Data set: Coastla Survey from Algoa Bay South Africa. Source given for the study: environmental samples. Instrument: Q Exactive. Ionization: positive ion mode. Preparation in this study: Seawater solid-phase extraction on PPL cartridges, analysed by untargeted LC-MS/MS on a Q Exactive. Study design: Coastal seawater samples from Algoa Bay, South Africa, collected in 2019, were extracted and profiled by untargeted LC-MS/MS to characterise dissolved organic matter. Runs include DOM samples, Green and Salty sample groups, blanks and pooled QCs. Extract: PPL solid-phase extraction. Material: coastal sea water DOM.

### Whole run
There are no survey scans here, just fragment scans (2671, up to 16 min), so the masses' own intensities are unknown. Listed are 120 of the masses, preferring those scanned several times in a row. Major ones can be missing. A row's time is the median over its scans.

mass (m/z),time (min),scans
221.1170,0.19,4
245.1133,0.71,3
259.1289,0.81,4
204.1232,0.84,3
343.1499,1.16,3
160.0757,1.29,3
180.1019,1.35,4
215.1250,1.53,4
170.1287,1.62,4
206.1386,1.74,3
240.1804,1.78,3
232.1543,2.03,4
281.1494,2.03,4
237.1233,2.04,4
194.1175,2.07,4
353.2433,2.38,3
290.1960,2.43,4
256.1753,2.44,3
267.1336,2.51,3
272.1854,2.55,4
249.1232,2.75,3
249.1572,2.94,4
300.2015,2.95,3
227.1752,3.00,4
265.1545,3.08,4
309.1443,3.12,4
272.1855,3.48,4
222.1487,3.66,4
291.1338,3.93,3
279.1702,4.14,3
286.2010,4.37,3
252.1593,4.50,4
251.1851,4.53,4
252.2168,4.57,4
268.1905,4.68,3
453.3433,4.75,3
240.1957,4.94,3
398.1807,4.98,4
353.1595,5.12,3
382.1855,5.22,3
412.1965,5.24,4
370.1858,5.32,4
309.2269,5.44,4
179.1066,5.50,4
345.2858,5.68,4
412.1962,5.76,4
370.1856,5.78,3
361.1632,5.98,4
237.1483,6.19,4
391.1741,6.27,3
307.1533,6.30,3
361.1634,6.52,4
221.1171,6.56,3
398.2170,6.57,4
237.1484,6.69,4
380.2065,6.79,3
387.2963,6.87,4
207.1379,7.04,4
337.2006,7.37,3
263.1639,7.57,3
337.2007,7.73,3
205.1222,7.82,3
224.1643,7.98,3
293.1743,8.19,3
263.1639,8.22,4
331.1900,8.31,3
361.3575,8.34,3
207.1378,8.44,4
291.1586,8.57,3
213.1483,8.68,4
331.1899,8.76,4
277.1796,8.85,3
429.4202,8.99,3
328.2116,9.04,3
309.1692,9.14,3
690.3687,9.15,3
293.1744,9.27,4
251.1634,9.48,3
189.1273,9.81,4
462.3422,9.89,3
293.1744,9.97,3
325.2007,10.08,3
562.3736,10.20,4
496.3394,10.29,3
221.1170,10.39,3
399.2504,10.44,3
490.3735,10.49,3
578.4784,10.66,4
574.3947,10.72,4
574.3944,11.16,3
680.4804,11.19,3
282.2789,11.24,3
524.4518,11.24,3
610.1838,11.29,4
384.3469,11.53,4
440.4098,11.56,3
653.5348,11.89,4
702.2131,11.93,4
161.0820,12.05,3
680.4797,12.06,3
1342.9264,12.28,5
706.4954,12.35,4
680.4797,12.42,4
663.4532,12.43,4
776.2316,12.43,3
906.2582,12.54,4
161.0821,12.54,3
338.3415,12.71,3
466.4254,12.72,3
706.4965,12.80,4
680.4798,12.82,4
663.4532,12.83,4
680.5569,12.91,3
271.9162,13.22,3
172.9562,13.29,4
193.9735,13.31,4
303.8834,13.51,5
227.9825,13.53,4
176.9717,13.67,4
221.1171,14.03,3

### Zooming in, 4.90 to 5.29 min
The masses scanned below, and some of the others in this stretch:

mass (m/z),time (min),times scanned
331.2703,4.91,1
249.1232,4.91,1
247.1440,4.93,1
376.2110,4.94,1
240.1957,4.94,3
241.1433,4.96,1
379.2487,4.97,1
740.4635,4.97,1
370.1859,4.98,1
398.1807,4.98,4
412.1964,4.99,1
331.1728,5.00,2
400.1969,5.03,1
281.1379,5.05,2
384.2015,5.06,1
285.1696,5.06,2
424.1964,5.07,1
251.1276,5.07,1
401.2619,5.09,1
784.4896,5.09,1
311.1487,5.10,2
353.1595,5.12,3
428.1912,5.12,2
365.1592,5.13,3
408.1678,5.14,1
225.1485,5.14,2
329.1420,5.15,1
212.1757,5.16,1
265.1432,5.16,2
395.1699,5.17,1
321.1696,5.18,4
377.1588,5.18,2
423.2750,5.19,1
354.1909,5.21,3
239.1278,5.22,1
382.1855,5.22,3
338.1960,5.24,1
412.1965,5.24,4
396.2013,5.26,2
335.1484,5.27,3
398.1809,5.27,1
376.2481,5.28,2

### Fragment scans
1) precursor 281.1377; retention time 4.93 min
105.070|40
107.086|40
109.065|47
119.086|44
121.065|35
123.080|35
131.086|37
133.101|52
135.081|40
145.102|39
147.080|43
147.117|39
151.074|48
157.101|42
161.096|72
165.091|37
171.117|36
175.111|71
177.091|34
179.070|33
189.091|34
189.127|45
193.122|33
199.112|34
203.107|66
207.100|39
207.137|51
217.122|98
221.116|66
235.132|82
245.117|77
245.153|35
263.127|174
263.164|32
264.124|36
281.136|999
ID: Neutral losses: H2O to 263.127, 2 H2O to 245.117, CH2O2 to 235.132, CH2O2 + H2O to 217.122. By mass alone: 171.117 C13H15+, 161.096 C11H13O+, 157.101 C12H13+, 147.117 C11H15+, 135.081 C9H11O+, 131.086 C10H11+, 123.080 C8H11O+, 121.065 C8H9O+, 119.086 C9H11+, 109.065 C7H9O+, 107.086 C8H11+, 105.070 C8H9+. No formula scored well. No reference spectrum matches.

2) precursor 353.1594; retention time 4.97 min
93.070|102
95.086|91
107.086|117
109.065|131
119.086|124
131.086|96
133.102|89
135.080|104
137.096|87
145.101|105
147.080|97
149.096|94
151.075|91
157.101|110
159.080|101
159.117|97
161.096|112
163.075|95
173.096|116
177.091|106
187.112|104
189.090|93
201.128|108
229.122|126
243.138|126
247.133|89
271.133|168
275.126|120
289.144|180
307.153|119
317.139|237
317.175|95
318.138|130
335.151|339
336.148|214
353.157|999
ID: Neutral losses: H2O to 335.151, 2 H2O to 317.139, CH2O2 + H2O to 289.144, C6H12O6 to 173.096. By mass alone: 149.096 C10H13O+, 147.080 C10H11O+, 137.096 C9H13O+, 135.080 C9H11O+, 131.086 C10H11+, 119.086 C9H11+, 109.065 C7H9O+, 107.086 C8H11+, 95.086 C7H11+, 93.070 C7H9+. No formula scored well. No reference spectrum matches.

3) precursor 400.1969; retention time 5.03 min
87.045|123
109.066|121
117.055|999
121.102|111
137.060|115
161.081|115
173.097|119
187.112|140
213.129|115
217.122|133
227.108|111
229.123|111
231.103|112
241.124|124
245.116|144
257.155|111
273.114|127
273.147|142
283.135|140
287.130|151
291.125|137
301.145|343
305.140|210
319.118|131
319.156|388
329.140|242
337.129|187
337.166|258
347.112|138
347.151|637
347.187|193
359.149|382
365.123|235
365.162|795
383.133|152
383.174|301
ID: Likely formula C19H26O8 ([M+NH4]+, ion C19H30NO8+). Confidence 0.94.
Peak assignments: 87.045 = C4H7O2+ | 109.066 = C7H9O+ | 117.055 = C5H9O3+ | 137.060 = C8H9O2+ | 161.081 = C7H13O4+ | 173.097 = C12H13O+ | 187.112 = C13H15O+ | 217.122 = C14H17O2+ | 257.155 = C17H21O2+ | 305.140 = C17H21O5+ | 319.118 = C17H19O6+ | 319.156 = C18H23O5+ | 329.140 = C19H21O5+ | 337.129 = C17H21O7+ | 337.166 = C18H25O6+ (loss of CH5NO2) | 365.162 = C19H25O7+ (loss of H2O + NH3)

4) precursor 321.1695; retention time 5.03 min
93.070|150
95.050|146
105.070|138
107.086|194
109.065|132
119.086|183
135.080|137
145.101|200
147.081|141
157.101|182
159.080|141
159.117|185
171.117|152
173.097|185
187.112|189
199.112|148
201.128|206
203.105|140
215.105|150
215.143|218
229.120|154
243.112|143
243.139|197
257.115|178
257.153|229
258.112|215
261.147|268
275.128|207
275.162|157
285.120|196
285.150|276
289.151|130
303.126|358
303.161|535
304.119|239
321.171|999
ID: Composition C18H25O5+; not identified further. Confidence 0.99.
Peak assignments: 93.070 = C7H9+ | 95.050 = C6H7O+ | 105.070 = C8H9+ | 107.086 = C8H11+ | 109.065 = C7H9O+ | 119.086 = C9H11+ | 135.080 = C9H11O+ | 147.081 = C10H11O+ | 157.101 = C12H13+ | 159.080 = C11H11O+ | 159.117 = C12H15+ | 171.117 = C13H15+ | 173.097 = C12H13O+ | 187.112 = C13H15O+ | 199.112 = C14H15O+ | 201.128 = C14H17O+ | 215.143 = C15H19O+ | 243.139 = C16H19O2+ (loss of C2H6O3) | 257.153 = C17H21O2+ (loss of CH2O2 + H2O) | 275.128 = C16H19O4+ (loss of C2H6O) | 285.150 = C18H21O3+ (loss of 2 H2O) | 303.161 = C18H23O4+ (loss of H2O) | 321.171 = precursor

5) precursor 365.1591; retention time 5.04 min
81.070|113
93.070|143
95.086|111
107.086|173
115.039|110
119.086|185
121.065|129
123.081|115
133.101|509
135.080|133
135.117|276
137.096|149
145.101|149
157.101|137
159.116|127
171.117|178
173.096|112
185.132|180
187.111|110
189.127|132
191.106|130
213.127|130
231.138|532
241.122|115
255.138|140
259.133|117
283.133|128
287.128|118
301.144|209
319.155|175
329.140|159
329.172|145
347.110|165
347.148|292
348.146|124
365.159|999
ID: Likely formula C19H24O7 ([M+H]+, ion C19H25O7+). Confidence 0.91.
Peak assignments: 81.070 = C6H9+ | 93.070 = C7H9+ | 95.086 = C7H11+ | 107.086 = C8H11+ | 115.039 = C5H7O3+ | 119.086 = C9H11+ | 121.065 = C8H9O+ | 123.081 = C8H11O+ | 135.080 = C9H11O+ | 135.117 = C10H15+ | 137.096 = C9H13O+ | 157.101 = C12H13+ | 171.117 = C13H15+ | 173.096 = C12H13O+ | 185.132 = C14H17+ | 187.111 = C13H15O+ | 191.106 = C12H15O2+ | 213.127 = C15H17O+ | 231.138 = C15H19O2+ | 241.122 = C16H17O2+ | 255.138 = C17H19O2+ | 259.133 = C16H19O3+ | 283.133 = C18H19O3+ | 287.128 = C17H19O4+ (loss of C2H6O3) | 301.144 = C18H21O4+ (loss of CH2O2 + H2O) | 319.155 = C18H23O5+ (loss of CH2O2) | 329.140 = C19H21O5+ (loss of 2 H2O) | 365.159 = precursor

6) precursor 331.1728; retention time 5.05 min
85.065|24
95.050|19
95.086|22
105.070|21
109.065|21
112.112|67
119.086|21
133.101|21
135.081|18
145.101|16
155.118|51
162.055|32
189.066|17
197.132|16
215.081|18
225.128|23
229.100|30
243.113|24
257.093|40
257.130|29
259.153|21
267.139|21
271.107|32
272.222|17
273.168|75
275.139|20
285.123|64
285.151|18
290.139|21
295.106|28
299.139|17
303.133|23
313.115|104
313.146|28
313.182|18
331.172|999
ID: Tentative composition C12H23N6O5+. This scan alone may not settle the call.

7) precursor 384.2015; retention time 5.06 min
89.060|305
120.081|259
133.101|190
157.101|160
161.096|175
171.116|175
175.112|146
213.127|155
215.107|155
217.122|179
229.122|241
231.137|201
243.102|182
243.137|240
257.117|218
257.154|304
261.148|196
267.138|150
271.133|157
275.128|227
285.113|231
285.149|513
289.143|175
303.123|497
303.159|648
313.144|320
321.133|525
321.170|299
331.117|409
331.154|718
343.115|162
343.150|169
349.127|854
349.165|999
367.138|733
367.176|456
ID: Composition C19H30NO7+; not identified further. Confidence 1.00.
Peak assignments: 89.060 = C4H9O2+ | 157.101 = C12H13+ | 161.096 = C11H13O+ | 175.112 = C12H15O+ | 217.122 = C14H17O2+ | 257.117 = C16H17O3+ | 257.154 = C17H21O2+ | 261.148 = C16H21O3+ | 267.138 = C18H19O2+ | 271.133 = C17H19O3+ | 275.128 = C16H19O4+ | 285.113 = C17H17O4+ | 285.149 = C18H21O3+ | 303.123 = C17H19O5+ | 303.159 = C18H23O4+ | 313.144 = C19H21O4+ | 321.133 = C17H21O6+ | 321.170 = C18H25O5+ (loss of CH5NO2) | 331.154 = C19H23O5+ (loss of 2 H2O + NH3) | 349.165 = C19H25O6+ (loss of H2O + NH3) | 367.176 = C19H27O7+ (loss of NH3)

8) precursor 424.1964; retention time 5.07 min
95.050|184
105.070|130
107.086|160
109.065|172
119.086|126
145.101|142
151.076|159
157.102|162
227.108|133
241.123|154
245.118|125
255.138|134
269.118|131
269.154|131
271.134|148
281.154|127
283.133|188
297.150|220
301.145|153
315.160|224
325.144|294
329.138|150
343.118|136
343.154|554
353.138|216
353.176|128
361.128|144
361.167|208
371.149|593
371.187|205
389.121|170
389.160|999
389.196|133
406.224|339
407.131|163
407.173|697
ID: Likely formula C21H26O8 ([M+NH4]+, ion C21H30NO8+). Confidence 0.90.
Peak assignments: 95.050 = C6H7O+ | 105.070 = C8H9+ | 107.086 = C8H11+ | 109.065 = C7H9O+ | 119.086 = C9H11+ | 151.076 = C9H11O2+ | 157.102 = C12H13+ | 227.108 = C15H15O2+ | 241.123 = C16H17O2+ | 245.118 = C15H17O3+ | 255.138 = C17H19O2+ | 269.154 = C18H21O2+ | 271.134 = C17H19O3+ | 281.154 = C19H21O2+ | 283.133 = C18H19O3+ | 297.150 = C19H21O3+ | 301.145 = C18H21O4+ | 315.160 = C19H23O4+ | 325.144 = C20H21O4+ | 329.138 = C19H21O5+ | 343.118 = C19H19O6+ | 343.154 = C20H23O5+ | 353.138 = C21H21O5+ | 361.128 = C19H21O7+ | 371.149 = C21H23O6+ (loss of 2 H2O + NH3) | 389.160 = C21H25O7+ (loss of H2O + NH3)

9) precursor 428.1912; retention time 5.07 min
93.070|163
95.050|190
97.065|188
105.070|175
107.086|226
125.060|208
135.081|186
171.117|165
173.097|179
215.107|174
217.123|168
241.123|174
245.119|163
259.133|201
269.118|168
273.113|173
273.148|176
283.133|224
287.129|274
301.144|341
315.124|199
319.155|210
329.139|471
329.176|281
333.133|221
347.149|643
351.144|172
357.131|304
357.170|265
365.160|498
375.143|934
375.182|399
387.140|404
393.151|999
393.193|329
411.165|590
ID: Likely formula C20H26O9 ([M+NH4]+, ion C20H30NO9+). Confidence 0.92.
Peak assignments: 93.070 = C7H9+ | 95.050 = C6H7O+ | 97.065 = C6H9O+ | 105.070 = C8H9+ | 107.086 = C8H11+ | 125.060 = C7H9O2+ | 135.081 = C9H11O+ | 171.117 = C13H15+ | 173.097 = C12H13O+ | 215.107 = C14H15O2+ | 217.123 = C14H17O2+ | 259.133 = C16H19O3+ | 269.118 = C17H17O3+ | 273.148 = C17H21O3+ | 283.133 = C18H19O3+ | 287.129 = C17H19O4+ | 301.144 = C18H21O4+ | 315.124 = C18H19O5+ | 319.155 = C18H23O5+ | 329.139 = C19H21O5+ | 333.133 = C18H21O6+ | 347.149 = C19H23O6+ | 351.144 = C18H23O7+ (loss of C2H7NO2) | 365.160 = C19H25O7+ (loss of CH5NO2) | 375.143 = C20H23O7+ (loss of 2 H2O + NH3) | 411.165 = C20H27O9+ (loss of NH3)

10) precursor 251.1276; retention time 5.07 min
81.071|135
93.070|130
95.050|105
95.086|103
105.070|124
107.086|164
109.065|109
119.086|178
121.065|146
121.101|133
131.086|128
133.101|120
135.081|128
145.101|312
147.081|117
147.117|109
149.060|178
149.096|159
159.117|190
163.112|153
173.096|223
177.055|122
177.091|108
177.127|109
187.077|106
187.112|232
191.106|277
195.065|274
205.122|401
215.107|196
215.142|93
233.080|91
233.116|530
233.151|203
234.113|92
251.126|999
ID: Neutral losses: CH2O2 to 205.122, C4H8 to 195.065, C2H4O2 to 191.106, CH2O2 + H2O to 187.112. By mass alone: 163.112 C11H15O+, 159.117 C12H15+, 149.096 C10H13O+, 147.117 C11H15+, 135.081 C9H11O+, 131.086 C10H11+, 121.065 C8H9O+, 119.086 C9H11+, 109.065 C7H9O+, 107.086 C8H11+, 105.070 C8H9+, 95.086 C7H11+, 95.050 C6H7O+, 93.070 C7H9+, 81.071 C6H9+. No formula scored well. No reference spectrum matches.

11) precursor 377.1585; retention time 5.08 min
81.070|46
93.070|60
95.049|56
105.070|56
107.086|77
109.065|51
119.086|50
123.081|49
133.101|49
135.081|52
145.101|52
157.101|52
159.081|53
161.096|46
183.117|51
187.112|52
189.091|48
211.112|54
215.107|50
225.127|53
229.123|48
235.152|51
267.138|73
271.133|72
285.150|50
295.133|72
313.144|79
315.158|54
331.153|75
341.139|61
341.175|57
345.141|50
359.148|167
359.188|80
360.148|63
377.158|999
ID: Tentative composition C20H25O7+. Confidence 0.82.
Peak assignments: 81.070 = C6H9+ | 93.070 = C7H9+ | 95.049 = C6H7O+ | 105.070 = C8H9+ | 107.086 = C8H11+ | 109.065 = C7H9O+ | 119.086 = C9H11+ | 123.081 = C8H11O+ | 135.081 = C9H11O+ | 157.101 = C12H13+ | 159.081 = C11H11O+ | 161.096 = C11H13O+ | 183.117 = C14H15+ | 187.112 = C13H15O+ | 189.091 = C12H13O2+ | 211.112 = C15H15O+ | 215.107 = C14H15O2+ | 225.127 = C16H17O+ | 229.123 = C15H17O2+ | 267.138 = C18H19O2+ | 271.133 = C17H19O3+ | 285.150 = C18H21O3+ (loss of C2H4O4) | 295.133 = C19H19O3+ | 313.144 = C19H21O4+ (loss of CH2O2 + H2O) | 341.139 = C20H21O5+ (loss of 2 H2O) | 377.158 = precursor

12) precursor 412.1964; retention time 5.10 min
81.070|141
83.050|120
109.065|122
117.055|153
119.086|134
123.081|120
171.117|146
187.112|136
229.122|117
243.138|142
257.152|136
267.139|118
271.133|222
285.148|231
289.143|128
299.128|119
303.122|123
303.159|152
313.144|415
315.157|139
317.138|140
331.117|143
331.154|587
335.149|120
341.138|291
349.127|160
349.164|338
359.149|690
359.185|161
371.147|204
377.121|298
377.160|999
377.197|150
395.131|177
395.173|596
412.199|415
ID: Likely formula C20H26O8 ([M+NH4]+, ion C20H30NO8+). Confidence 0.96.
Peak assignments: 81.070 = C6H9+ | 83.050 = C5H7O+ | 109.065 = C7H9O+ | 117.055 = C5H9O3+ | 119.086 = C9H11+ | 123.081 = C8H11O+ | 171.117 = C13H15+ | 187.112 = C13H15O+ | 229.122 = C15H17O2+ | 243.138 = C16H19O2+ | 267.139 = C18H19O2+ | 271.133 = C17H19O3+ | 299.128 = C18H19O4+ | 303.159 = C18H23O4+ | 313.144 = C19H21O4+ | 317.138 = C18H21O5+ | 331.117 = C18H19O6+ | 331.154 = C19H23O5+ | 335.149 = C18H23O6+ (loss of C2H7NO2) | 349.164 = C19H25O6+ (loss of CH5NO2) | 359.149 = C20H23O6+ (loss of 2 H2O + NH3) | 377.160 = C20H25O7+ (loss of H2O + NH3) | 412.199 = precursor

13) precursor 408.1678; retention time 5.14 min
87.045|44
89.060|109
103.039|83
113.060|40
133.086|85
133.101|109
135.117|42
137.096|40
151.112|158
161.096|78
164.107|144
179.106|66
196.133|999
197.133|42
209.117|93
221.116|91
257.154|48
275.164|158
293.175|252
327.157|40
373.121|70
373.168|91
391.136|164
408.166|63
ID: By mass alone: 164.107 C10H14NO+, 161.096 C11H13O+, 151.112 C10H15O+, 103.039 C4H7O3+, 89.060 C4H9O2+. No formula scored well. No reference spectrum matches.

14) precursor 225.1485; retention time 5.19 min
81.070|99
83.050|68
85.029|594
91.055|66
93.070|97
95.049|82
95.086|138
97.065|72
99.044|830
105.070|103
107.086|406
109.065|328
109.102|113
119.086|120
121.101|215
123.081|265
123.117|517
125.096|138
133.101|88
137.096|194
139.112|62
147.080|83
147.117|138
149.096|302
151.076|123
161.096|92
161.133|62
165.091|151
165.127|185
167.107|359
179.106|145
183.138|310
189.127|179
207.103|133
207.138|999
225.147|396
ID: Composition C13H21O3+; not identified further. Confidence 1.00.
Peak assignments: 81.070 = C6H9+ | 83.050 = C5H7O+ | 85.029 = C4H5O2+ | 91.055 = C7H7+ | 93.070 = C7H9+ | 95.049 = C6H7O+ | 95.086 = C7H11+ | 97.065 = C6H9O+ | 99.044 = C5H7O2+ | 105.070 = C8H9+ | 107.086 = C8H11+ | 109.065 = C7H9O+ | 109.102 = C8H13+ | 119.086 = C9H11+ | 123.081 = C8H11O+ | 123.117 = C9H15+ | 125.096 = C8H13O+ | 137.096 = C9H13O+ (loss of C4H8O2) | 139.112 = C9H15O+ (loss of C4H6O2) | 147.080 = C10H11O+ | 147.117 = C11H15+ (loss of C2H6O3) | 149.096 = C10H13O+ (loss of C3H8O2) | 151.076 = C9H11O2+ (loss of C4H10O) | 161.096 = C11H13O+ | 161.133 = C12H17+ (loss of CH2O2 + H2O) | 165.091 = C10H13O2+ (loss of C3H8O) | 165.127 = C11H17O+ (loss of C2H4O2) | 167.107 = C10H15O2+ (loss of C3H6O) | 179.106 = C11H15O2+ (loss of C2H6O) | 183.138 = C11H19O2+ (loss of C2H2O) | 189.127 = C13H17O+ (loss of 2 H2O) | 207.138 = C13H19O2+ (loss of H2O) | 225.147 = precursor

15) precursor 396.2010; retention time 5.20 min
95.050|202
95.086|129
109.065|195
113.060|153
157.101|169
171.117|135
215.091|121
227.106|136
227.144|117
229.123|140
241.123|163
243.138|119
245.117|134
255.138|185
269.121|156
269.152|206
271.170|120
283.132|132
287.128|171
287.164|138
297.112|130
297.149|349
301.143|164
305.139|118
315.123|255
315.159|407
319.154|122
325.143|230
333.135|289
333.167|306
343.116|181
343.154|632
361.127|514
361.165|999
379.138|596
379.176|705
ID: Likely formula C20H26O7 ([M+NH4]+, ion C20H30NO7+). Confidence 0.97.
Peak assignments: 95.050 = C6H7O+ | 95.086 = C7H11+ | 109.065 = C7H9O+ | 113.060 = C6H9O2+ | 157.101 = C12H13+ | 171.117 = C13H15+ | 215.091 = C10H15O5+ | 227.144 = C16H19O+ | 229.123 = C15H17O2+ | 243.138 = C16H19O2+ | 245.117 = C15H17O3+ | 255.138 = C17H19O2+ | 271.170 = C18H23O2+ | 287.128 = C17H19O4+ | 287.164 = C18H23O3+ | 297.149 = C19H21O3+ | 301.143 = C18H21O4+ | 305.139 = C17H21O5+ (loss of C3H9NO2) | 315.123 = C18H19O5+ | 315.159 = C19H23O4+ | 319.154 = C18H23O5+ (loss of C2H7NO2) | 325.143 = C20H21O4+ | 343.154 = C20H23O5+ (loss of 2 H2O + NH3) | 361.165 = C20H25O6+ (loss of H2O + NH3) | 379.176 = C20H27O7+ (loss of NH3)

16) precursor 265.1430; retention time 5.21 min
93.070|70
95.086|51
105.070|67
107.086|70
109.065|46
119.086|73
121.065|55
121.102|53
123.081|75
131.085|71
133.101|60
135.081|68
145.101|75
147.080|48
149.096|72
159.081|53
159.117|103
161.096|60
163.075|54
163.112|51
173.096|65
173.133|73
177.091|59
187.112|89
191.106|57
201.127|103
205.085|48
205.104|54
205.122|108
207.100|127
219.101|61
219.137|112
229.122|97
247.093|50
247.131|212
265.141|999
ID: Neutral losses: 2 H2O to 229.122, C2H4O2 to 205.122, CH2O2 + H2O to 201.127, C6H10O4 to 119.086. By mass alone: 173.133 C13H17+, 159.117 C12H15+, 149.096 C10H13O+, 147.080 C10H11O+, 135.081 C9H11O+, 131.085 C10H11+, 123.081 C8H11O+, 121.065 C8H9O+, 119.086 C9H11+, 109.065 C7H9O+, 107.086 C8H11+, 105.070 C8H9+, 95.086 C7H11+, 93.070 C7H9+. No formula scored well. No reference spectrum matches.

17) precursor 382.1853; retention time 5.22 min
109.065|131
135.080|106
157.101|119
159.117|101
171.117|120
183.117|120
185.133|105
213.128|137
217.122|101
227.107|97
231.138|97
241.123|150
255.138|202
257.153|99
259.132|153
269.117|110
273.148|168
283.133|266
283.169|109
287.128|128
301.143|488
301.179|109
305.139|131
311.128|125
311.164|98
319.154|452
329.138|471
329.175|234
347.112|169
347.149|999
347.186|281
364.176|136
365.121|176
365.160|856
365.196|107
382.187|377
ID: Composition C19H28NO7+; not identified further. Confidence 1.00.
Peak assignments: 109.065 = C7H9O+ | 135.080 = C9H11O+ | 157.101 = C12H13+ | 159.117 = C12H15+ | 171.117 = C13H15+ | 183.117 = C14H15+ | 185.133 = C14H17+ | 213.128 = C15H17O+ | 217.122 = C14H17O2+ | 231.138 = C15H19O2+ | 241.123 = C16H17O2+ | 255.138 = C17H19O2+ | 283.133 = C18H19O3+ | 287.128 = C17H19O4+ | 301.143 = C18H21O4+ | 305.139 = C17H21O5+ (loss of C2H7NO2) | 311.128 = C19H19O4+ | 319.154 = C18H23O5+ (loss of CH5NO2) | 329.138 = C19H21O5+ (loss of 2 H2O + NH3) | 347.149 = C19H23O6+ (loss of H2O + NH3) | 364.176 = C19H26NO6+ (loss of H2O) | 365.160 = C19H25O7+ (loss of NH3) | 382.187 = precursor

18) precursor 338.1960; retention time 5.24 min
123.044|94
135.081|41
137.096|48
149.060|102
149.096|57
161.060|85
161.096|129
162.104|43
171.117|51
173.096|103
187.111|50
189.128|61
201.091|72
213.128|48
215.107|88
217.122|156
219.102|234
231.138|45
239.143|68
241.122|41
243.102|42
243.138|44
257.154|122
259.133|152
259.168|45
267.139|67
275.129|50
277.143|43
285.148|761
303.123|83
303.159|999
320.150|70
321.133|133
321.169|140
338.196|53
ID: Tentative composition C18H28NO5+. Another ion of the same compound would help confirm this. Confidence 0.83.
Peak assignments: 123.044 = C7H7O2+ | 135.081 = C9H11O+ | 137.096 = C9H13O+ | 149.060 = C9H9O2+ | 149.096 = C10H13O+ | 161.060 = C10H9O2+ | 161.096 = C11H13O+ | 171.117 = C13H15+ | 173.096 = C12H13O+ | 187.111 = C13H15O+ | 189.128 = C13H17O+ | 213.128 = C15H17O+ | 217.122 = C14H17O2+ | 219.102 = C13H15O3+ | 231.138 = C15H19O2+ | 239.143 = C17H19O+ | 241.122 = C16H17O2+ | 243.102 = C15H15O3+ | 243.138 = C16H19O2+ | 257.154 = C17H21O2+ | 259.133 = C16H19O3+ | 267.139 = C18H19O2+ | 275.129 = C16H19O4+ | 277.143 = C16H21O4+ (loss of C2H7NO) | 285.148 = C18H21O3+ (loss of 2 H2O + NH3) | 321.169 = C18H25O5+ (loss of NH3) | 338.196 = precursor

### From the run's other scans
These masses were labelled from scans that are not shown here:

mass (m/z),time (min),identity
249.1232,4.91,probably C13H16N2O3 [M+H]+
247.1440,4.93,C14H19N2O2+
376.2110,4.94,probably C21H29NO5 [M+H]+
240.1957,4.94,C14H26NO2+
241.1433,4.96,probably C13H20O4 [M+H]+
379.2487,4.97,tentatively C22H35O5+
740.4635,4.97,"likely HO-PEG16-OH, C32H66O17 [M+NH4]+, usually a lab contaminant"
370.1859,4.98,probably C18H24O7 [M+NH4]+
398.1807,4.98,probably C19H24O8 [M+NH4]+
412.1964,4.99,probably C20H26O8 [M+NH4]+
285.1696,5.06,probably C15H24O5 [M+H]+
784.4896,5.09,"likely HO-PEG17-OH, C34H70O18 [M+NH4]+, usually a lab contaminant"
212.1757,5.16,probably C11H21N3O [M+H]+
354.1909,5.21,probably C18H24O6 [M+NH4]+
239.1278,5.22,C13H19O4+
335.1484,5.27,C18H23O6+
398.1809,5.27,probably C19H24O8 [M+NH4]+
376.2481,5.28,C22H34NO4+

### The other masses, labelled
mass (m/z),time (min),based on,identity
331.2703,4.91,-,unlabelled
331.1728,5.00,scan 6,tentatively C12H23N6O5+
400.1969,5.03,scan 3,probably C19H26O8 [M+NH4]+
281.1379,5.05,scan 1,unlabelled
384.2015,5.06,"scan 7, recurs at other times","C19H30NO7+ (perhaps background, or a peak's tail)"
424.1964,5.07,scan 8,probably C21H26O8 [M+NH4]+
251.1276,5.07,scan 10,unlabelled
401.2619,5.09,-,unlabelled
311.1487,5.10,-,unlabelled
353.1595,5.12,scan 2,unlabelled
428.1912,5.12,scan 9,probably C20H26O9 [M+NH4]+
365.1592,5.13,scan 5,probably C19H24O7 [M+H]+
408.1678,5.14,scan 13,unlabelled
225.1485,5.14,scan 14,C13H21O3+
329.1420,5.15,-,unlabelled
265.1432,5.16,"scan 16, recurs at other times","unlabelled (perhaps background, or a peak's tail)"
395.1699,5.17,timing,probably [M+H]+ of the molecule that gives 412.1965 (C20H26O8)
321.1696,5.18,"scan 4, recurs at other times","C18H25O5+ (perhaps background, or a peak's tail)"
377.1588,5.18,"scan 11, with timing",probably [M+H-H2O]+ of the molecule that gives 412.1965 (C20H26O8)
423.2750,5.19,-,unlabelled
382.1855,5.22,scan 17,C19H28NO7+
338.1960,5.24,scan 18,tentatively C18H28NO5+
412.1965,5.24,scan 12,probably C20H26O8 [M+NH4]+
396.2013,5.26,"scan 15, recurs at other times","probably C20H26O7 [M+NH4]+ (perhaps background, or a peak's tail)"

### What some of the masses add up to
- At 5.24 min, 3 masses probably come from one molecule, C20H26O8: 412.1965 [M+NH4]+, 395.1699 [M+H]+ and 377.1588 [M+H-H2O]+.